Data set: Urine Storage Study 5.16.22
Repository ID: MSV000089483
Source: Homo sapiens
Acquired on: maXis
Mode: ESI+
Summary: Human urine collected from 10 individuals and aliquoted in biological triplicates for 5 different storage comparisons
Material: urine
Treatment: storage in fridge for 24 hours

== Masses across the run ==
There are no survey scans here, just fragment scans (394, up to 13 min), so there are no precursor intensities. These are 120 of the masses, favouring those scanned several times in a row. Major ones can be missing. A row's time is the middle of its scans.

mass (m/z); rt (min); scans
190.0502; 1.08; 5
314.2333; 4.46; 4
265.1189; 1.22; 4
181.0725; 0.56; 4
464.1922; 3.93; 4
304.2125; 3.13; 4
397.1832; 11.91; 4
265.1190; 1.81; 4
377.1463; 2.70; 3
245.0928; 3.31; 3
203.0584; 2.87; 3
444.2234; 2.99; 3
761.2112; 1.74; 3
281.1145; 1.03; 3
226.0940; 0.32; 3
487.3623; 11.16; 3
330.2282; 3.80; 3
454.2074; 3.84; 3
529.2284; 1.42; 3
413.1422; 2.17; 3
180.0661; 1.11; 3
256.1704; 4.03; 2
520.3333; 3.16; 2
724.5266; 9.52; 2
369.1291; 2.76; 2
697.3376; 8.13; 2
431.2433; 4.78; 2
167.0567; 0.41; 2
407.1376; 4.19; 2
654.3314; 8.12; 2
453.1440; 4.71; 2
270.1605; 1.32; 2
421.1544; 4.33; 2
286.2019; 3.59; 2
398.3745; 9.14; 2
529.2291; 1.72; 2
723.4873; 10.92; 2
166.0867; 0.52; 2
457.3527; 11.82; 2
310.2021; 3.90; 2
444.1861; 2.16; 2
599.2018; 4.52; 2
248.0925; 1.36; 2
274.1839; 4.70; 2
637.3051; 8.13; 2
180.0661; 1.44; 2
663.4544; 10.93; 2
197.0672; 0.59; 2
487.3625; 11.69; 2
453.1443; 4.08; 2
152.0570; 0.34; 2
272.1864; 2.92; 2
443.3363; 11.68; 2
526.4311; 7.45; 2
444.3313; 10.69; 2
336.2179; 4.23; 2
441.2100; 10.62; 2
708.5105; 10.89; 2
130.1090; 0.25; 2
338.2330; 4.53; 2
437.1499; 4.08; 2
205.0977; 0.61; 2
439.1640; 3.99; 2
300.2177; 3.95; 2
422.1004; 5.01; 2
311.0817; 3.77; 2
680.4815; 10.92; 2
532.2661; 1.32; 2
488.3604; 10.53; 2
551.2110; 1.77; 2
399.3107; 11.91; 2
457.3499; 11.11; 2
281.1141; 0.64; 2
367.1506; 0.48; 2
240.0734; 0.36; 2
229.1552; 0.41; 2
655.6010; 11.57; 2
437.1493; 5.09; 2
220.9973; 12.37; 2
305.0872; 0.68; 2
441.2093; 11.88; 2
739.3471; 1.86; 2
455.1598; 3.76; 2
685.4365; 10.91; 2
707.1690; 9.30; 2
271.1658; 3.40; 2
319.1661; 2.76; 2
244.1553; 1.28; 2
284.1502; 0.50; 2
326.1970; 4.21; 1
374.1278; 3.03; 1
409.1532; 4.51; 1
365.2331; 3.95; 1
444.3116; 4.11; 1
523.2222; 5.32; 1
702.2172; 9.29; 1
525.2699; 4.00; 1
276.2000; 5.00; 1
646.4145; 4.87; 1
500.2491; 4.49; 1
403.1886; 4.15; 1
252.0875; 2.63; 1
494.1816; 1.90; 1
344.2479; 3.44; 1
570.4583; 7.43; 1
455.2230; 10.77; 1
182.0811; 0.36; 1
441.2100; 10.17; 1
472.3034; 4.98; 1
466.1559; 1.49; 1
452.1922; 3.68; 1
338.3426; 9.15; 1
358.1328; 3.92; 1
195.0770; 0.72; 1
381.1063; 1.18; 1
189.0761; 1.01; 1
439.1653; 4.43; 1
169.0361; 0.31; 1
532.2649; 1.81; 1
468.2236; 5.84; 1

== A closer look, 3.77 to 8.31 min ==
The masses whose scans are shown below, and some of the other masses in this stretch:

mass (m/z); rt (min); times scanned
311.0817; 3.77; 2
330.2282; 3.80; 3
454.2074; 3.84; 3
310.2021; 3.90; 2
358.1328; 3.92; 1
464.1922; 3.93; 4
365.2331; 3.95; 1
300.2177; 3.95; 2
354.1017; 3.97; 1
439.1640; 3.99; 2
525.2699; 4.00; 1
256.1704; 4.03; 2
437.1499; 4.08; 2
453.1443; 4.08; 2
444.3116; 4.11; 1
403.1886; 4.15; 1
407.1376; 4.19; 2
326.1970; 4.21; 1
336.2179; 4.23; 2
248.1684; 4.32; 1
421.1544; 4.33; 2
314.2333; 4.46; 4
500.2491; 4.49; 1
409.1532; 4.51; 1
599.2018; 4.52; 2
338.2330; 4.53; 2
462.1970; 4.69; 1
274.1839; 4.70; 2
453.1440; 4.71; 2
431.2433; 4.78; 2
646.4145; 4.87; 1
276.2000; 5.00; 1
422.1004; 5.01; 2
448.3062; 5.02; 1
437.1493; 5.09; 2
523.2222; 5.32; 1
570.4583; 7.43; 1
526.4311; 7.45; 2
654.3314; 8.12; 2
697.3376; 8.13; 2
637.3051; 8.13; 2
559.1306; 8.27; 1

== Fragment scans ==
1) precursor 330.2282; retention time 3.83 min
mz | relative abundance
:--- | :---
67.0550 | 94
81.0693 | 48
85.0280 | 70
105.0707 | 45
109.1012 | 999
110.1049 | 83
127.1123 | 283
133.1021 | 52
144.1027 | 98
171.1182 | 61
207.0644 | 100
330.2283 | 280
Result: Composition C17H32NO5+; not identified further. Estimated probability 0.91.

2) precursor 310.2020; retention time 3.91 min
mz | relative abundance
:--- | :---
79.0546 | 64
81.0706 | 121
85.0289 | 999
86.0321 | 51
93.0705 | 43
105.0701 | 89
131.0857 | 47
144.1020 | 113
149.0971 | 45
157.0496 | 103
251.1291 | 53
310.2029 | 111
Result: Lipid: CAR 10:3 (C17H27NO4, [M+H]+).

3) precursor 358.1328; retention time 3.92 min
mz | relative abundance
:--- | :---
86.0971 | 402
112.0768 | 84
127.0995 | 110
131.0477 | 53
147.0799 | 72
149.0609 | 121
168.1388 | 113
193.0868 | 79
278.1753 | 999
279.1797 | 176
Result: Ion C16H24NO6S+, likely [M+H]+ of C16H23NO6S; structure open. Estimated probability 0.98.
Structure candidates for C16H23NO6S [M+H]+, most likely first:
  Desmethyltetrahydropiperine sulfate, O=C(CCCCc1ccc(O)c(OS(=O)(=O)O)c1)N1CCCCC1: 0.42
  O=C(CCCCc1ccc(OS(=O)(=O)O)c(O)c1)N1CCCCC1 (in silico): 0.07
  other: 0.51

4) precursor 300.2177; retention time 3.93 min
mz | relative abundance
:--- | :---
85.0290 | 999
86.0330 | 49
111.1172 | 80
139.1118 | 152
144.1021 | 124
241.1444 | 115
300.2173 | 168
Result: Lipid: CAR 9:1 (C16H29NO4, [M+H]+). Double-bond position and branching are not determined.

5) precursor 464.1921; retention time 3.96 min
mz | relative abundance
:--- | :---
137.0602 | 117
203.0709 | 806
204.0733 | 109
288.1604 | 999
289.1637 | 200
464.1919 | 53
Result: Ion C23H30NO9+, likely [M+H]+ of C23H29NO9; structure open. Estimated probability 0.97.
Structure candidates for C23H29NO9 [M+H]+, most likely first:
  COc1cc(C=CC=CC(=O)N2CCCCC2)ccc1OC1OC(C(=O)O)C(O)C(O)C1O (in silico): 0.21
  COc1ccc(C=CC=CC(=O)N2CCCCC2)cc1OC1OC(C(=O)O)C(O)C(O)C1O (in silico): 0.03
  other: 0.76

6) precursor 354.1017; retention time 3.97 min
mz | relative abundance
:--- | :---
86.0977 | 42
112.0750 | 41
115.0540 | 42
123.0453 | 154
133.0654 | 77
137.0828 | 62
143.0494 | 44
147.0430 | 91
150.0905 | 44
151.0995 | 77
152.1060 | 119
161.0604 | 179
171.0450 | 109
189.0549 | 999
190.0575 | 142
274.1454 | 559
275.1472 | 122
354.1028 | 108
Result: Ion C16H20NO6S+, likely [M+H]+ of C16H19NO6S; structure open. Estimated probability 1.00.
Structure candidates for C16H19NO6S [M+H]+, most likely first:
  O=C(C=CC=Cc1ccc(O)c(OS(=O)(=O)O)c1)N1CCCCC1 (in silico): 0.08
  O=C(C=CC=Cc1ccc(OS(=O)(=O)O)c(O)c1)N1CCCCC1 (in silico): 0.07
  other: 0.85

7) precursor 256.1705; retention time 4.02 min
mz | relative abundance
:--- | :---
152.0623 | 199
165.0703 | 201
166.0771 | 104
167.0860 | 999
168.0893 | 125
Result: Composition C17H22NO+; not identified further. Estimated probability 1.00.

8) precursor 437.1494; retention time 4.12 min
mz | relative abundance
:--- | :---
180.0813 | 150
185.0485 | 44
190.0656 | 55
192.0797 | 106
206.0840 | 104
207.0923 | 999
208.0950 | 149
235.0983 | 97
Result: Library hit: Losartan carboxylic acid; C22H21ClN6O2; [M+H]+; CCCCc1nc(Cl)c(C(=O)O)n1Cc1ccc(-c2ccccc2-c2nn[nH]n2)cc1.

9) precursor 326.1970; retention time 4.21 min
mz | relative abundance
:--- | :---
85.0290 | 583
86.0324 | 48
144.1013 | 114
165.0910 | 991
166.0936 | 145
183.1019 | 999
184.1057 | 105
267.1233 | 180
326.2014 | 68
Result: [M+H]+ of CAR 10:3;O, C17H27NO5 (rule-based lipid annotation).

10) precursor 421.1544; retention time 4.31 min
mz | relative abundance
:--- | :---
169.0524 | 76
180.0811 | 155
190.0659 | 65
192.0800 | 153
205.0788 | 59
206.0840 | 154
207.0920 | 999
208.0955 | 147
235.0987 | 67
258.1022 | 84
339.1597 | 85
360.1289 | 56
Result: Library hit: Losartan Carboxaldehyde; C22H21ClN6O; [M+H]+; C(=O)c1c(Cl)nc(CCCC)n1Cc1ccc(-c2ccccc2-c2nn[nH]n2)cc1.

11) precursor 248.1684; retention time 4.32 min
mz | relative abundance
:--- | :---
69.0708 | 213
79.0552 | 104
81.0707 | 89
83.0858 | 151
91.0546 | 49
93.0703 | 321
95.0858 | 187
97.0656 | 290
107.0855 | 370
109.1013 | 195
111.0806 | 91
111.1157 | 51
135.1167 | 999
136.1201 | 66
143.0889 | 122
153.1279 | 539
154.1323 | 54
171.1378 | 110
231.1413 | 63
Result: Composition C12H26NO2S+; not identified further. This ion alone may not settle the call. Estimated probability 0.97.

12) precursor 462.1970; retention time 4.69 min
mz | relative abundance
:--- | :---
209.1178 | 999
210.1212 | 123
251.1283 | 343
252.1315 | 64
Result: Ion C20H32NO11+, likely [M+NH4]+ of C20H28O11; structure open. Estimated probability 0.99.

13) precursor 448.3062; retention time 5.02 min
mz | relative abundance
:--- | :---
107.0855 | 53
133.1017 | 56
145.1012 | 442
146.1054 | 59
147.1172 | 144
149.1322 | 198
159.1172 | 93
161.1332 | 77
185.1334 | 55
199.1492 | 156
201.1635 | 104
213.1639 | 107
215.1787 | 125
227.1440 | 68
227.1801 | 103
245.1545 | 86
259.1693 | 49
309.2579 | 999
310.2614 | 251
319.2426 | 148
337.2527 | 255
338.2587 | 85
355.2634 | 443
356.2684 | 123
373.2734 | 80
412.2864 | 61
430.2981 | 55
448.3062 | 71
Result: Composition C26H42NO5+; not identified further. Estimated probability 1.00.

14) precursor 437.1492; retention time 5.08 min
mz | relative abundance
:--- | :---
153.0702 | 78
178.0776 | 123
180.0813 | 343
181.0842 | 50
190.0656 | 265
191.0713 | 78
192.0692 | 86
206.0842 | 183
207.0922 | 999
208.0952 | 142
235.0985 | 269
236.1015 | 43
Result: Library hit: Losartan carboxylic acid; C22H21ClN6O2; [M+H]+; CCCCc1nc(Cl)c(C(=O)O)n1Cc1ccc(-c2ccccc2-c2nn[nH]n2)cc1.

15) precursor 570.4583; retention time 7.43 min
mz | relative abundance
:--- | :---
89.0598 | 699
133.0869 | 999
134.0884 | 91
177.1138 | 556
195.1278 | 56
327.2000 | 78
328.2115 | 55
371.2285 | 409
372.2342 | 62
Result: Ion C29H64NO9+, likely [M+NH4]+ of C29H60O9; structure open. Estimated probability 0.95.
Structure candidates for C29H60O9 [M+NH4]+, most likely first:
  CCCCCCCCCCCC(C)OCCOCCOCCOCCOCCOCCOCCOCCO: 0.26
  CCCCCCCCCCCCCOCCOCCOCCOCCOCCOCCOCCOCCO: 0.14
  CCCCCCCCCCC(CC)OCCOCCOCCOCCOCCOCCOCCOCCO (in silico): 0.04
  CCCCCCC(CCCCCC)OCCOCCOCCOCCOCCOCCOCCOCCO (in silico): 0.03
  other: 0.53

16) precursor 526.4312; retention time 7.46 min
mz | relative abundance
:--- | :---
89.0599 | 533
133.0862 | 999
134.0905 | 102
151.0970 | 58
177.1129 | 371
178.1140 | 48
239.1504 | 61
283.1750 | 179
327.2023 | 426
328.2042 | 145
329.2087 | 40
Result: Ion C27H60NO8+, likely [M+NH4]+ of C27H56O8; structure open. Estimated probability 0.96.
Structure candidates for C27H56O8 [M+NH4]+, most likely first:
  CCCCCCCCCCCCCOCCOCCOCCOCCOCCOCCOCCO: 0.19
  CCCCCCCCCCCC(C)OCCOCCOCCOCCOCCOCCOCCO (in silico): 0.10
  other: 0.71

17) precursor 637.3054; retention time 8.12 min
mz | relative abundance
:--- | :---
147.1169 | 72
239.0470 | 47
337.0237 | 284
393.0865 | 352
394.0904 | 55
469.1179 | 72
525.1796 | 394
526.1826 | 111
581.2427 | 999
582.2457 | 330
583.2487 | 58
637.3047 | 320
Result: Tentative composition C33H51O8P2+. Estimated probability 0.58.
Structure candidates for C33H50O8P2 [M+H]+, most likely first:
  CC(C)(C)c1ccc(OP2(=O)OCC3(CO2)COP(=O)(Oc2ccc(C(C)(C)C)cc2C(C)(C)C)OC3)c(C(C)(C)C)c1: 0.47
  other: 0.53

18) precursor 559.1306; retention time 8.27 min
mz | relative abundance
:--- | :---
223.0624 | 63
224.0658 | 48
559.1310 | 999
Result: Tentative composition C25H27N4O7S2+. This scan alone may not settle the call. Estimated probability 0.79.

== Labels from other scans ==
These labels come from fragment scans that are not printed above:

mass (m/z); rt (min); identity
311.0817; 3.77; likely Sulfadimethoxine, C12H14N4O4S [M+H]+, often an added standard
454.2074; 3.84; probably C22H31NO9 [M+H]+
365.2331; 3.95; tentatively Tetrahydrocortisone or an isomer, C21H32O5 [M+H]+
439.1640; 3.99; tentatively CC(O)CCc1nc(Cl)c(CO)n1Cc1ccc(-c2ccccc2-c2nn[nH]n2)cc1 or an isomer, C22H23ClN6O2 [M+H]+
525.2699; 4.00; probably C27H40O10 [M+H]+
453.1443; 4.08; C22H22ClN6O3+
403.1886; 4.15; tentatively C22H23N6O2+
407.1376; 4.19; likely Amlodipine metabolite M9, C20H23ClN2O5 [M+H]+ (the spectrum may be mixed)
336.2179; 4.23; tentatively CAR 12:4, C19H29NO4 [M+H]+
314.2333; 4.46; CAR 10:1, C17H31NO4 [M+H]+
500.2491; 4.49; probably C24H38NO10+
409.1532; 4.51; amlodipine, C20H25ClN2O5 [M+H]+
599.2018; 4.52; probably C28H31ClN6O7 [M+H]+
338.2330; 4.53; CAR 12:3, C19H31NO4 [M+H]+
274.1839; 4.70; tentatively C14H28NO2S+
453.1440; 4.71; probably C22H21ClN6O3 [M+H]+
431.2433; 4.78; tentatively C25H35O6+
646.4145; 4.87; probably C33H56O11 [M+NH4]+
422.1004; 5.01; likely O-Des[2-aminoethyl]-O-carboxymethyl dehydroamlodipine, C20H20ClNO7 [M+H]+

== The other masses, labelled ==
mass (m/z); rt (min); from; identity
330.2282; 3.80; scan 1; C17H32NO5+
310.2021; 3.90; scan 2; CAR 10:3, C17H27NO4 [M+H]+
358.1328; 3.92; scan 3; probably C16H23NO6S [M+H]+
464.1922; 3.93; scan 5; probably C23H29NO9 [M+H]+
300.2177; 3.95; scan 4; CAR 9:1, C16H29NO4 [M+H]+
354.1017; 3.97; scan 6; probably C16H19NO6S [M+H]+
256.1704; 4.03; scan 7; C17H22NO+
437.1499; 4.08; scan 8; putatively Losartan carboxylic acid, C22H21ClN6O2 [M+H]+
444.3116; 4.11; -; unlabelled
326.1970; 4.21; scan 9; CAR 10:3;O, C17H27NO5 [M+H]+
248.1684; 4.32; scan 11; probably C12H26NO2S+
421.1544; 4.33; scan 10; putatively Losartan Carboxaldehyde, C22H21ClN6O [M+H]+
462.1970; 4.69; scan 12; probably C20H28O11 [M+NH4]+
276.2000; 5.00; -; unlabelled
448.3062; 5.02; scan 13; C26H42NO5+
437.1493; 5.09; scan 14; putatively Losartan carboxylic acid, C22H21ClN6O2 [M+H]+
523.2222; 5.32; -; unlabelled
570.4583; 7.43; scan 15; probably C29H60O9 [M+NH4]+
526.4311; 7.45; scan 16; probably C27H56O8 [M+NH4]+
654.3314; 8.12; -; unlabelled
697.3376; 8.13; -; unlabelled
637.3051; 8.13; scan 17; tentatively C33H51O8P2+
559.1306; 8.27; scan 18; tentatively C25H27N4O7S2+